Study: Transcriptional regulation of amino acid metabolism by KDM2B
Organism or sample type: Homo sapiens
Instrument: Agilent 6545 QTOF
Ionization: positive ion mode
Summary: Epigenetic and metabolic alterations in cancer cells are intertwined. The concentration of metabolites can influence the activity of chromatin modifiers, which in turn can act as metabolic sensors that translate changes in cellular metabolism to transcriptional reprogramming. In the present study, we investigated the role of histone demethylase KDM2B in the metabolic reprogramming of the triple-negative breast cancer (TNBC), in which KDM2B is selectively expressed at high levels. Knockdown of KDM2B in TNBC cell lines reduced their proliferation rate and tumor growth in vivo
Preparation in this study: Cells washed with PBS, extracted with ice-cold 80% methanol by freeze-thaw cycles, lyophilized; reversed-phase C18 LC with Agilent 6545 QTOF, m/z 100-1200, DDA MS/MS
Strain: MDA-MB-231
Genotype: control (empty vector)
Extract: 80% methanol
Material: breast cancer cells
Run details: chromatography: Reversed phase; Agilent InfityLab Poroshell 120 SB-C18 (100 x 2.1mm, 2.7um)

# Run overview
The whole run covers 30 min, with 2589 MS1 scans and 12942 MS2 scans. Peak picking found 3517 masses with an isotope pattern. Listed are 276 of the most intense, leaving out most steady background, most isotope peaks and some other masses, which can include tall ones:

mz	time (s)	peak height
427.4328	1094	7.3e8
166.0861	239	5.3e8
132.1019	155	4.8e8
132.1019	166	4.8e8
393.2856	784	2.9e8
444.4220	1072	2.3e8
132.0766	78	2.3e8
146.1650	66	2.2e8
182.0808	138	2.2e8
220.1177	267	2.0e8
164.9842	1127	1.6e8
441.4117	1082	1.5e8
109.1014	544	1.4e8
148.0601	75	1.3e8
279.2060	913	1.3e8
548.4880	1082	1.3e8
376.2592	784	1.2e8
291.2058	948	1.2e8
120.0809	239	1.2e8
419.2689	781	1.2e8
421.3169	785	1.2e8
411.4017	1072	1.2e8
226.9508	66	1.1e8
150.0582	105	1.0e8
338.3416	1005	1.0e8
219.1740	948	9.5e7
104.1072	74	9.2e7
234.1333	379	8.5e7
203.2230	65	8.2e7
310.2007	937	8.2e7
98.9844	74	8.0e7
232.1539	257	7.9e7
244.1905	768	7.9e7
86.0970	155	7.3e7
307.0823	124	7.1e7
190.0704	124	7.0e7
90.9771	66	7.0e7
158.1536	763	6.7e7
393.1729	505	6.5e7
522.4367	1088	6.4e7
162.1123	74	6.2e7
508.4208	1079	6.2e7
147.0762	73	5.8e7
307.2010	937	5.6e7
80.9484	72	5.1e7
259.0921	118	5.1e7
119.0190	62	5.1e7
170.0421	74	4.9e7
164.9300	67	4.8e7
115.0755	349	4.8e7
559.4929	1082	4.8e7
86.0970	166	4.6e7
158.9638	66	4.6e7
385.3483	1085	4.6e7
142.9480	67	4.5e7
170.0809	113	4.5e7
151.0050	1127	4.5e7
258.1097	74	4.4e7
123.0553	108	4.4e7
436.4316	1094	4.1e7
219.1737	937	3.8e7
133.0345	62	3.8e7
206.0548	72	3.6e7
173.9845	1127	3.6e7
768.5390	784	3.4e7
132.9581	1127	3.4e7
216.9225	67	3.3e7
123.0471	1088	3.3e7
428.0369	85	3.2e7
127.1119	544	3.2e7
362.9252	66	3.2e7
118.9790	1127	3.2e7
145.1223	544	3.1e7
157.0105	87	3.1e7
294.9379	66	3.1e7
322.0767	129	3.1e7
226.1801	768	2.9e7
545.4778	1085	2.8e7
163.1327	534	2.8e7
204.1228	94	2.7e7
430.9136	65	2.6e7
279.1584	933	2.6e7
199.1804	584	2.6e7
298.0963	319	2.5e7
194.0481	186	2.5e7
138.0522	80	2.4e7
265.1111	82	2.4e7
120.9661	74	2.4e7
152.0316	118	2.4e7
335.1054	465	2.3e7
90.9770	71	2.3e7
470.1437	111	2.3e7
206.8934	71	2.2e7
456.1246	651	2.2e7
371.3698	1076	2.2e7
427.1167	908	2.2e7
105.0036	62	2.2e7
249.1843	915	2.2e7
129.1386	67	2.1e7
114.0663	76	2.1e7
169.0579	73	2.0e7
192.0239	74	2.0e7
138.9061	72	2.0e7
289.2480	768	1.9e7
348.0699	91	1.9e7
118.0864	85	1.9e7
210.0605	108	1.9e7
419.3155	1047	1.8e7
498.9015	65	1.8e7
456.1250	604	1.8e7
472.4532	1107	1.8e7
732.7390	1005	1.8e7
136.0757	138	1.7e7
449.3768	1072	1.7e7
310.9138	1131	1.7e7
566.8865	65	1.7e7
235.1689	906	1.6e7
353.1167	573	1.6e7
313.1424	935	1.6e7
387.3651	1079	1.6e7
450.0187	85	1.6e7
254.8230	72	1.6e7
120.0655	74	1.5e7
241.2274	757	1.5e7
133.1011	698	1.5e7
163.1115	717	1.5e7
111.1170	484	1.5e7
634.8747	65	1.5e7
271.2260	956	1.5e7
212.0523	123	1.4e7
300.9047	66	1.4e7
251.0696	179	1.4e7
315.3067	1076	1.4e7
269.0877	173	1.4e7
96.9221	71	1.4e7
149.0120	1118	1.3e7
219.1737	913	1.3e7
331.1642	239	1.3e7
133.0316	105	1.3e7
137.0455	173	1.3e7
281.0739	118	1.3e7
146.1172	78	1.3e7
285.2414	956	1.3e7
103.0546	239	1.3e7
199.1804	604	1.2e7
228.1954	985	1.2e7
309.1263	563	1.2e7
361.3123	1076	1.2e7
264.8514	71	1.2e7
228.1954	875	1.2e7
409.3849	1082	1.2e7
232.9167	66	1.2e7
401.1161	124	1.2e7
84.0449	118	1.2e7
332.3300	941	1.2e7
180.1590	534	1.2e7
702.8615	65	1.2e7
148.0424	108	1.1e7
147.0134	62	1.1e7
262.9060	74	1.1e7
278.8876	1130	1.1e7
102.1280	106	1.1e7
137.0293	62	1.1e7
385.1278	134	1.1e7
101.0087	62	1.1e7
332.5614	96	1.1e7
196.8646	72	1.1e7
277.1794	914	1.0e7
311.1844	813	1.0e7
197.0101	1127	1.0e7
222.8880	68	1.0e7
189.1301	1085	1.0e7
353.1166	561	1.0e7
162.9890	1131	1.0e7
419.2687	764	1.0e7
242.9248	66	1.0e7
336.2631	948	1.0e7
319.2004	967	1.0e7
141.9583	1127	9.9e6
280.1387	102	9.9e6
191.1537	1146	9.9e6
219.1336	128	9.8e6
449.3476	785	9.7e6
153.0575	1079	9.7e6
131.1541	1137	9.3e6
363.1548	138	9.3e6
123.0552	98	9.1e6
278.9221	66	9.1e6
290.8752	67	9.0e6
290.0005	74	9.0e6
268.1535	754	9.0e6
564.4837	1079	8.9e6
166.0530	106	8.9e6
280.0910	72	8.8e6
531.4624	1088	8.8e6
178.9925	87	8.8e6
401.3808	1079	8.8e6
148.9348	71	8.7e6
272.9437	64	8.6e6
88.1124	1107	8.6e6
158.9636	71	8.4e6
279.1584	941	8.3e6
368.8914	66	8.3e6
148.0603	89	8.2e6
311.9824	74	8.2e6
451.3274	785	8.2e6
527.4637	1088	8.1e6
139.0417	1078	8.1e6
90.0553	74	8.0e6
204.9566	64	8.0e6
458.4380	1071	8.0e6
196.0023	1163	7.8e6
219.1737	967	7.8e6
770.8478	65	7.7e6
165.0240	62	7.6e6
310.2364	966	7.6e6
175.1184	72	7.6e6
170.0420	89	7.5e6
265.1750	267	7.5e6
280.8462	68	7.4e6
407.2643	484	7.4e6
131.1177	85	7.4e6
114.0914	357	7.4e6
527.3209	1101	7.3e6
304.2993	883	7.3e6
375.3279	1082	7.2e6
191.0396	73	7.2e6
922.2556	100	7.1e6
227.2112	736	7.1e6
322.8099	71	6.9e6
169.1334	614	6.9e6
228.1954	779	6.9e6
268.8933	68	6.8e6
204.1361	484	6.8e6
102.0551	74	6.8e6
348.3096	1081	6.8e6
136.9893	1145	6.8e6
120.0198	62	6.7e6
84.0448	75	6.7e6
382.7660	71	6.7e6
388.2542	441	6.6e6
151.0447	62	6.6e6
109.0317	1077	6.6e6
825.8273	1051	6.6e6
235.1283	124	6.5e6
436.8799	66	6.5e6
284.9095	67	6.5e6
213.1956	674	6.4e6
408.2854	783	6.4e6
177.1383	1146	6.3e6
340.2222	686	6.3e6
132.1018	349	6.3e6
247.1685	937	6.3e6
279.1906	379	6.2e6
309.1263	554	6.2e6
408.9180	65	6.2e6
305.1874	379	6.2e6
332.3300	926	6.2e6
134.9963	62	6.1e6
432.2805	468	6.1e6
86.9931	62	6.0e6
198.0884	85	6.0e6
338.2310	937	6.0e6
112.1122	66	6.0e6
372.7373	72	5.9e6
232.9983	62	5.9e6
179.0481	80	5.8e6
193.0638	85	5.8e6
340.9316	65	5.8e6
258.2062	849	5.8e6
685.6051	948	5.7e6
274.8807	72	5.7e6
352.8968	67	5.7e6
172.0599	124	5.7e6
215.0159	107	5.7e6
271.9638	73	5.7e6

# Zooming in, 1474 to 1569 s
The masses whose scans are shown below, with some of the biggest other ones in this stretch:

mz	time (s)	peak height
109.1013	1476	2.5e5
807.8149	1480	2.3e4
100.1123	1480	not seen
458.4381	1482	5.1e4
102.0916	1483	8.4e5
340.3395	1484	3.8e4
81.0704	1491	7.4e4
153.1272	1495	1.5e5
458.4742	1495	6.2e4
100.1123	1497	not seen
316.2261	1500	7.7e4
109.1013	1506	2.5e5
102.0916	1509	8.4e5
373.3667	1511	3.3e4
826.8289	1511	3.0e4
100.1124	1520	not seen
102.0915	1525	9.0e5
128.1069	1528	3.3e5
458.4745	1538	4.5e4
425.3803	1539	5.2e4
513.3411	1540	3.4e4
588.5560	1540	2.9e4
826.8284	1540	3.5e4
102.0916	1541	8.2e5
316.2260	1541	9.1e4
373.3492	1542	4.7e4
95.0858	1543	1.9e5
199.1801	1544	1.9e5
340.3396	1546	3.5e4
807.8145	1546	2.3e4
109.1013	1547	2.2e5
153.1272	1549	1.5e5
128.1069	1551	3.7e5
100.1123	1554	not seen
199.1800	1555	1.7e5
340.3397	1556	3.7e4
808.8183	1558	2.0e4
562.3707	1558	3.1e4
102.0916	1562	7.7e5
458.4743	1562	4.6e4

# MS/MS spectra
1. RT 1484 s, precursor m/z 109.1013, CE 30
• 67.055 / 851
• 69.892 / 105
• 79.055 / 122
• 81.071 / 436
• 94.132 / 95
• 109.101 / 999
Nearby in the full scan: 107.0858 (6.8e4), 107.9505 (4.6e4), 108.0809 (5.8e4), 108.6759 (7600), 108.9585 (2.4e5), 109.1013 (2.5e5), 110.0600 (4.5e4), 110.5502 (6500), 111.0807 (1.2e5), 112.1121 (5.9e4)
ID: Assigned ions: 81.071 C6H9+, 79.055 C6H7+, 67.055 C5H7+. Composition C8H13+; not identified further. Estimated probability 0.96.

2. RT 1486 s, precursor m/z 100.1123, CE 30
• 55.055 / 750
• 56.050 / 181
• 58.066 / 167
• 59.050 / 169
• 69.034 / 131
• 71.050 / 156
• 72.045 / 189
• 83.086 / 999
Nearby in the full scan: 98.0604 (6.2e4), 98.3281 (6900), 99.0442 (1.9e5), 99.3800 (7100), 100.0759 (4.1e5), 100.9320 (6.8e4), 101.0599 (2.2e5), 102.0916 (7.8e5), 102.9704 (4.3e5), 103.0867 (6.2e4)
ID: Peaks explained: 83.086 C6H11+, 58.066 C3H8N+, 56.050 C3H6N+, 55.055 C4H7+. Ion C6H14N+, likely [M+H]+ of C6H13N; structure open. Estimated probability 0.94.
Candidates for C6H13N [M+H]+, with the chance of each: Cyclohexylamine, NC1CCCCC1 0.43; other 0.57

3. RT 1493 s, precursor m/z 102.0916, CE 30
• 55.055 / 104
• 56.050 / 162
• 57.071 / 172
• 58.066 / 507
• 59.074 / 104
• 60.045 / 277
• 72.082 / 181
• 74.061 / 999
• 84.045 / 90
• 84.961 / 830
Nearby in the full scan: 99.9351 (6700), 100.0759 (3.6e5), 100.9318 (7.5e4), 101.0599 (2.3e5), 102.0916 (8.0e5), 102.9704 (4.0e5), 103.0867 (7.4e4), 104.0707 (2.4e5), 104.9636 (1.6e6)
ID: Fragment formulas: 74.061 C3H8NO+, 72.082 C4H10N+, 60.045 C2H6NO+, 58.066 C3H8N+, 57.071 C4H9+, 56.050 C3H6N+. Composition C5H12NO+; not identified further. Estimated probability 0.99.

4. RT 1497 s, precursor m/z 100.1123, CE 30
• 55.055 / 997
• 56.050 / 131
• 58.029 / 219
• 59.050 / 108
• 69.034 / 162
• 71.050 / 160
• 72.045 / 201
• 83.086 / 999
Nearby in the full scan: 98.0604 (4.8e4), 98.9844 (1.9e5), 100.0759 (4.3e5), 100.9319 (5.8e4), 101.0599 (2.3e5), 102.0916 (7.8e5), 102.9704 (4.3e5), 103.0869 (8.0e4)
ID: Fragments: 83.086 C6H11+, 55.055 C4H7+. Ion C6H14N+, likely [M+H]+ of C6H13N; structure open. Estimated probability 0.96.
Candidates for C6H13N [M+H]+, with the chance of each: Cyclohexylamine, NC1CCCCC1 0.43; other 0.57

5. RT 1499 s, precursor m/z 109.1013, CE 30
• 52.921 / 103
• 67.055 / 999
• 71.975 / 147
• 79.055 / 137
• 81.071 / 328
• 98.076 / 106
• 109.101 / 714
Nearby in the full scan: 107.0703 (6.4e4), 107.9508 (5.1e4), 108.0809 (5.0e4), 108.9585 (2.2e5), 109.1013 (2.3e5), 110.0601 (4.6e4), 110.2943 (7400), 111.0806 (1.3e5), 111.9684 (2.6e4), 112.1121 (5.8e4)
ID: Fragments: 81.071 C6H9+, 79.055 C6H7+, 67.055 C5H7+. Composition C8H13+; not identified further. Estimated probability 1.00.

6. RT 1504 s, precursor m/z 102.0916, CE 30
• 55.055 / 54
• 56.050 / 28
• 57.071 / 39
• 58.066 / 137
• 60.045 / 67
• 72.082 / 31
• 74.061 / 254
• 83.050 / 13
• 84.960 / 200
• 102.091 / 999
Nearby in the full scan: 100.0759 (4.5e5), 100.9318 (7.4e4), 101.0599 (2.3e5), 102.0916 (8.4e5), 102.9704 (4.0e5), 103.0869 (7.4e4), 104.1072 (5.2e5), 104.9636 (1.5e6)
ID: Fragments: 74.061 C3H8NO+, 60.045 C2H6NO+, 58.066 C3H8N+, 55.055 C4H7+. Composition C5H12NO+; not identified further. Estimated probability 0.99.

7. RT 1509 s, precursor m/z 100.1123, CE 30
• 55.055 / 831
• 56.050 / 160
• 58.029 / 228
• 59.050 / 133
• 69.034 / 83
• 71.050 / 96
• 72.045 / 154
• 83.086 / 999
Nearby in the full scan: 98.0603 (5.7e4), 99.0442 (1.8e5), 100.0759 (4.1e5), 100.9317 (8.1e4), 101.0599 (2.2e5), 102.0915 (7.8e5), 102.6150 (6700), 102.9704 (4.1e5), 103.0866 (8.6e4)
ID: Peaks explained: 83.086 C6H11+, 56.050 C3H6N+, 55.055 C4H7+. Ion C6H14N+, likely [M+H]+ of C6H13N; structure open. Estimated probability 0.96.
Candidates for C6H13N [M+H]+, with the chance of each: Cyclohexylamine, NC1CCCCC1 0.43; other 0.57

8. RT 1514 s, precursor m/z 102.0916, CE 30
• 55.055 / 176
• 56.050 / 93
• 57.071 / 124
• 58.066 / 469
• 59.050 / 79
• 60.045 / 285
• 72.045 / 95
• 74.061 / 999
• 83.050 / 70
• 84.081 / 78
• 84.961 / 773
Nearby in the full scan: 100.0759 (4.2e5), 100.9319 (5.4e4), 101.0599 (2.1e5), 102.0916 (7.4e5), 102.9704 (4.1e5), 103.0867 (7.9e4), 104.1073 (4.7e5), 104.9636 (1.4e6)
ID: Peaks explained: 74.061 C3H8NO+, 58.066 C3H8N+. Composition C5H12NO+; not identified further. Estimated probability 0.99.

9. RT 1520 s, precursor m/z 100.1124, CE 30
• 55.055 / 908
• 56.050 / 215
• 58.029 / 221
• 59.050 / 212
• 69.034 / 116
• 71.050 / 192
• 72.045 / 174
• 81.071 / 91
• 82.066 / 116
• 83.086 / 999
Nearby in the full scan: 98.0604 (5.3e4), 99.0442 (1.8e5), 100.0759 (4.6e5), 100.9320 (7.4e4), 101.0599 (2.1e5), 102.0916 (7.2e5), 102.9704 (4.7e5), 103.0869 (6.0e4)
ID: Fragments: 83.086 C6H11+, 56.050 C3H6N+, 55.055 C4H7+. Ion C6H14N+, likely [M+H]+ of C6H13N; structure open. Estimated probability 0.95.
Candidates for C6H13N [M+H]+, with the chance of each: Cyclohexylamine, NC1CCCCC1 0.43; other 0.57

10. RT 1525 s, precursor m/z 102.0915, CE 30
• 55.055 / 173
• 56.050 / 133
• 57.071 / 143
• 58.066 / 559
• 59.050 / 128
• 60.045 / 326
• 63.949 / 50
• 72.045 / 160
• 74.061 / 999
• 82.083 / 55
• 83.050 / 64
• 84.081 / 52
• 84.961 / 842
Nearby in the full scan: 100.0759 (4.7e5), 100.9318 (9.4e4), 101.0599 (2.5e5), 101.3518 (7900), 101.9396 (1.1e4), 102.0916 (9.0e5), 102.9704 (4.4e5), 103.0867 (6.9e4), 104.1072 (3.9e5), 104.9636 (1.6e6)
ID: Fragment formulas: 74.061 C3H8NO+, 72.045 C3H6NO+, 60.045 C2H6NO+, 58.066 C3H8N+, 57.071 C4H9+, 55.055 C4H7+. Composition C5H12NO+; not identified further. Estimated probability 0.99.

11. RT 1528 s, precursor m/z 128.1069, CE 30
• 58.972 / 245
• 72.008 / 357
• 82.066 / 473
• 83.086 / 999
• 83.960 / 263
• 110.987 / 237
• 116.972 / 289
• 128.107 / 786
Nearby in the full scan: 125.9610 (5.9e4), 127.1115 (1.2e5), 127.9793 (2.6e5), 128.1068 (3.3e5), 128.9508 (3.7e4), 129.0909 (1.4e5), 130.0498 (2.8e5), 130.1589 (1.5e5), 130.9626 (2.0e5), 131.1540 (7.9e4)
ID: Assigned ions: 83.086 C6H11+, 82.066 C5H8N+. Ion C7H14NO+, likely [M+H]+ of C7H13NO; structure open. Estimated probability 0.96.
Candidates for C7H13NO [M+H]+, with the chance of each: Cyclohexanecarboxamide, NC(=O)C1CCCCC1 0.44; N-Cyclohexylformamide, O=CNC1CCCCC1 0.28; other 0.28

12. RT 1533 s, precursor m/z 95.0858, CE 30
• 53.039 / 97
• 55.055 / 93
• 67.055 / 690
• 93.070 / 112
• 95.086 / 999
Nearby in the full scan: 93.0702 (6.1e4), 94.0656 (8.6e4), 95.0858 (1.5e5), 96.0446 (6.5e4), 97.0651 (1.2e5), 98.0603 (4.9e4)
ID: Peaks explained: 67.055 C5H7+, 53.039 C4H5+. Composition C7H11+; not identified further. Estimated probability 1.00.

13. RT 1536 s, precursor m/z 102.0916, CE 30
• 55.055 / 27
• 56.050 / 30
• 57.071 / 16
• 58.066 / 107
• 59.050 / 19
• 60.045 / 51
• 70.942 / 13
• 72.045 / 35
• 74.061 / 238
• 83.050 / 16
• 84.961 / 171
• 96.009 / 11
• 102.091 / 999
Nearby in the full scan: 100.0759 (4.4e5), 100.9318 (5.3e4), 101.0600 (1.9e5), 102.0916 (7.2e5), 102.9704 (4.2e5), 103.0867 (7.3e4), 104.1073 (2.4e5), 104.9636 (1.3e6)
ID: Fragments: 74.061 C3H8NO+, 58.066 C3H8N+. Composition C5H12NO+; not identified further. Estimated probability 0.99.

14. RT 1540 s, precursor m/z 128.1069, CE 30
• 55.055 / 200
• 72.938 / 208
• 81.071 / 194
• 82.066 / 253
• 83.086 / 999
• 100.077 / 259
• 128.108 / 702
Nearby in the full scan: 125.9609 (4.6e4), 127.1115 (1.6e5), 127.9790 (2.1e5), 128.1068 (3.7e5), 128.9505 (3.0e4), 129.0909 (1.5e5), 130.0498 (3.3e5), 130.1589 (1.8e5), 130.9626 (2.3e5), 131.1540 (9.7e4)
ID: Fragments: 100.077 C5H10NO+, 83.086 C6H11+, 82.066 C5H8N+. Composition C7H14NO+; not identified further. Estimated probability 0.98.
Candidates for C7H13NO [M+H]+, with the chance of each: N-Cyclohexylformamide, O=CNC1CCCCC1 0.17; Cyclohexanecarboxamide, NC(=O)C1CCCCC1 0.04; other 0.79

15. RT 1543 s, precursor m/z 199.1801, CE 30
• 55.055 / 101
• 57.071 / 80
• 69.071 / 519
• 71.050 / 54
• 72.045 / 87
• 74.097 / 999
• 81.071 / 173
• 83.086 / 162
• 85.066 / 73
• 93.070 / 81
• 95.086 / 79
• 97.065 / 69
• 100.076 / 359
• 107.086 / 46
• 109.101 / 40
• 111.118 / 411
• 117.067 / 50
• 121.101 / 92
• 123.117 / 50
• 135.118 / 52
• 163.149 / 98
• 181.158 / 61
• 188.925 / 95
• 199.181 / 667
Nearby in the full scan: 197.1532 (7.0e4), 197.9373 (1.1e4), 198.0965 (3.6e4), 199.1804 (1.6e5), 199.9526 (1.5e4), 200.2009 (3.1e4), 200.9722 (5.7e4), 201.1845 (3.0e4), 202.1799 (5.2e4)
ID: Fragments: 111.118 C8H15+, 74.097 C4H12N+, 69.071 C5H9+. Ion C11H23N2O+, likely [M+H]+ of C11H22N2O; structure open. Estimated probability 0.96. Class: Organic carbonic acids and derivatives.
Candidates for C11H22N2O [M+H]+, with the chance of each: 3-cyclohexyl-1,1-diethylurea, CCN(CC)C(=O)NC1CCCCC1 0.26; other 0.74

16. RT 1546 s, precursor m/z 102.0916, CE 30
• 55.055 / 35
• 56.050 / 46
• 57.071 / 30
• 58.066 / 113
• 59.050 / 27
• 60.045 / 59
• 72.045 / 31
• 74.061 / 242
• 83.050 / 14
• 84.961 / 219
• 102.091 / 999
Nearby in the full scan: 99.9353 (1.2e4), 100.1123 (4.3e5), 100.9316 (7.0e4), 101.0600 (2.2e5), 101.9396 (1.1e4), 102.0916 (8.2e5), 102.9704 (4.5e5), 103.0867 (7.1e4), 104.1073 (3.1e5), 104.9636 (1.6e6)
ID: Fragments: 74.061 C3H8NO+, 60.045 C2H6NO+, 58.066 C3H8N+, 56.050 C3H6N+. Composition C5H12NO+; not identified further. Estimated probability 0.99.

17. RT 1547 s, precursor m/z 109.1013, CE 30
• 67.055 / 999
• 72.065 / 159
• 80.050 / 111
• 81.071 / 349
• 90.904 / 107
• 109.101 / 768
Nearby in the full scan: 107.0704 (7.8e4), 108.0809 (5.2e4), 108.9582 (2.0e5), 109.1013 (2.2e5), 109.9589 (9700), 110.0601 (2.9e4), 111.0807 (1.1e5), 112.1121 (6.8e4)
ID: Fragments: 81.071 C6H9+, 67.055 C5H7+. Composition C8H13+; not identified further. Estimated probability 1.00.

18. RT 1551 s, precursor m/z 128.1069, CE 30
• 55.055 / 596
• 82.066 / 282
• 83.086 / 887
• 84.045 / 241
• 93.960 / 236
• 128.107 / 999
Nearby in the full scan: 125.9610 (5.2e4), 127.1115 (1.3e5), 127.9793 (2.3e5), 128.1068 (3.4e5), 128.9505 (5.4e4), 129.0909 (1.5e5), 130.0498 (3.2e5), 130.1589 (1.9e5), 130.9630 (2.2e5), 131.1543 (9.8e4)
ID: Fragments: 83.086 C6H11+, 82.066 C5H8N+, 55.055 C4H7+. Composition C7H14NO+; not identified further. Estimated probability 1.00.
Candidates for C7H13NO [M+H]+, with the chance of each: N-Cyclohexylformamide, O=CNC1CCCCC1 0.30; Cyclohexanecarboxamide, NC(=O)C1CCCCC1 0.03; other 0.67

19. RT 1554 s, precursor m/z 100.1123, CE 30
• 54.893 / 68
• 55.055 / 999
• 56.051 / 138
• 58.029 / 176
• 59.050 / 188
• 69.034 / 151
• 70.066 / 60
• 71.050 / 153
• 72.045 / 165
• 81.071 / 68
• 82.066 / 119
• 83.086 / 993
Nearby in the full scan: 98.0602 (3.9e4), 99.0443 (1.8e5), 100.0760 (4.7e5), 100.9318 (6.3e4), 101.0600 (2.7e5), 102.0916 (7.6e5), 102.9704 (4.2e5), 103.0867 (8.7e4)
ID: Assigned product ions: 83.086 C6H11+, 55.055 C4H7+. Ion C6H14N+, likely [M+H]+ of C6H13N; structure open. Estimated probability 0.95.
Candidates for C6H13N [M+H]+, with the chance of each: Cyclohexylamine, NC1CCCCC1 0.43; other 0.57

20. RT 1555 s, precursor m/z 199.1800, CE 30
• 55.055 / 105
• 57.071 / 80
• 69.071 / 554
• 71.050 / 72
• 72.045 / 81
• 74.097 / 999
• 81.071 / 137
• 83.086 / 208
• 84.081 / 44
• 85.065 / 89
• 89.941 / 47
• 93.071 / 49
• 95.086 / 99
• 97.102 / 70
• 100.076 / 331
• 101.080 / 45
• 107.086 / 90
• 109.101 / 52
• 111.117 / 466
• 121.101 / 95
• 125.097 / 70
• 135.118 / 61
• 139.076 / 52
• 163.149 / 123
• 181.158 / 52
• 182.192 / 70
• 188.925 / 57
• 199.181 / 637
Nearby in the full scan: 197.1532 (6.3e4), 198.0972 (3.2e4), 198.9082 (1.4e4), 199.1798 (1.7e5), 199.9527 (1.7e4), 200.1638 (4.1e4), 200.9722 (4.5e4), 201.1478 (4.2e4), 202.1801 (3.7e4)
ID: Fragments: 111.117 C8H15+, 74.097 C4H12N+, 69.071 C5H9+. Ion C11H23N2O+, likely [M+H]+ of C11H22N2O; structure open. Estimated probability 0.95. Class: Organic carbonic acids and derivatives.
Candidates for C11H22N2O [M+H]+, with the chance of each: 3-cyclohexyl-1,1-diethylurea, CCN(CC)C(=O)NC1CCCCC1 0.26; other 0.74

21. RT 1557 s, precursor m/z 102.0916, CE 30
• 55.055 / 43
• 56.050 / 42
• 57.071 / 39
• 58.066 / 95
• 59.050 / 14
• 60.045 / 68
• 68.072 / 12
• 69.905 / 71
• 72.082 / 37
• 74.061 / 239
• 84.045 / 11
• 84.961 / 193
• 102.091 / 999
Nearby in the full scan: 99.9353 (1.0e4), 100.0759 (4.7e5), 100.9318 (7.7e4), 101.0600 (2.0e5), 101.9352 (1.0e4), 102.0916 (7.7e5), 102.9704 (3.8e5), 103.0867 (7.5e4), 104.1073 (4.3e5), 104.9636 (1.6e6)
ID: Fragment formulas: 74.061 C3H8NO+, 60.045 C2H6NO+, 58.066 C3H8N+. Composition C5H12NO+; not identified further. Estimated probability 0.99.

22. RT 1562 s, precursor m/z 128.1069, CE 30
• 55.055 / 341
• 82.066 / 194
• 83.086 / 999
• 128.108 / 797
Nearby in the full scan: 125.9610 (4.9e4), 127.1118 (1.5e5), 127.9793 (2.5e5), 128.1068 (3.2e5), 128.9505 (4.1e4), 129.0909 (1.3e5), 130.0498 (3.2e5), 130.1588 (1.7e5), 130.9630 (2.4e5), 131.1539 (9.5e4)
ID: Fragments: 83.086 C6H11+, 55.055 C4H7+. Composition C7H14NO+; not identified further. Estimated probability 1.00.
Candidates for C7H13NO [M+H]+, with the chance of each: N-Cyclohexylformamide, O=CNC1CCCCC1 0.21; other 0.79

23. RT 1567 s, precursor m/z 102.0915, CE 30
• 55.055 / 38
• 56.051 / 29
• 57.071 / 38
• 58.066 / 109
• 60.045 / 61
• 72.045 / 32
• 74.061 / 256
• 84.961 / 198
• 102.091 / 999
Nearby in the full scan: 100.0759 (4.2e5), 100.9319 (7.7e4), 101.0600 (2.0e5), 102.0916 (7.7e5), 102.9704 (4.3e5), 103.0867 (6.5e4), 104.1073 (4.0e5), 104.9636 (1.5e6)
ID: Assigned product ions: 74.061 C3H8NO+, 60.045 C2H6NO+, 58.066 C3H8N+, 57.071 C4H9+. Composition C5H12NO+; not identified further. Estimated probability 0.99.

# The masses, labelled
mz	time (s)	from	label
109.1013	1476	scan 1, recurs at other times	C8H13+ (perhaps background, or a peak's tail)
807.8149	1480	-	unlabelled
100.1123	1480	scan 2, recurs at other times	probably C6H13N [M+H]+ (not in the survey scan, so doubtful) (perhaps background, or a peak's tail)
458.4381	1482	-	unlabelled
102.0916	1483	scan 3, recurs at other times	C5H12NO+ (perhaps background, or a peak's tail)
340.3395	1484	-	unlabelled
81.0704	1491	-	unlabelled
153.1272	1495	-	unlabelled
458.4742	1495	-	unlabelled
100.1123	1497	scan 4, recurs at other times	probably C6H13N [M+H]+ (not in the survey scan, so doubtful) (perhaps background, or a peak's tail)
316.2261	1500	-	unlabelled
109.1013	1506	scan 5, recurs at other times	C8H13+ (perhaps background, or a peak's tail)
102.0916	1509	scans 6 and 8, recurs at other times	C5H12NO+ (perhaps background, or a peak's tail)
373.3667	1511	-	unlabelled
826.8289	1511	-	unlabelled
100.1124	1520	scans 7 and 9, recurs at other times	probably C6H13N [M+H]+ (not in the survey scan, so doubtful) (perhaps background, or a peak's tail)
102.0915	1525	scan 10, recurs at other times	C5H12NO+ (perhaps background, or a peak's tail)
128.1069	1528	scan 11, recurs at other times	probably C7H13NO [M+H]+ (perhaps background, or a peak's tail)
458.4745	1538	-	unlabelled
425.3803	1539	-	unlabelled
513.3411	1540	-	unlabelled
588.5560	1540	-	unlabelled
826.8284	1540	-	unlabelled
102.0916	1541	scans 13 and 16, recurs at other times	C5H12NO+ (perhaps background, or a peak's tail)
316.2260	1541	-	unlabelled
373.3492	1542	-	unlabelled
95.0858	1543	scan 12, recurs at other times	C7H11+ (perhaps background, or a peak's tail)
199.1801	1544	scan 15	probably C11H22N2O [M+H]+
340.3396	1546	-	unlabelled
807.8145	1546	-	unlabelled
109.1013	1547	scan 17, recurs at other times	C8H13+ (perhaps background, or a peak's tail)
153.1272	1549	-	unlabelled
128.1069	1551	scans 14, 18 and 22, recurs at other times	C7H14NO+ (perhaps background, or a peak's tail)
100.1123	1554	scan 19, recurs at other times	probably C6H13N [M+H]+ (not in the survey scan, so doubtful) (perhaps background, or a peak's tail)
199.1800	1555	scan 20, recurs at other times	probably C11H22N2O [M+H]+ (perhaps background, or a peak's tail)
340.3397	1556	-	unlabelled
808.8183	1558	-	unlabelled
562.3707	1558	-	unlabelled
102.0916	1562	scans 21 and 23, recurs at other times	C5H12NO+ (perhaps background, or a peak's tail)
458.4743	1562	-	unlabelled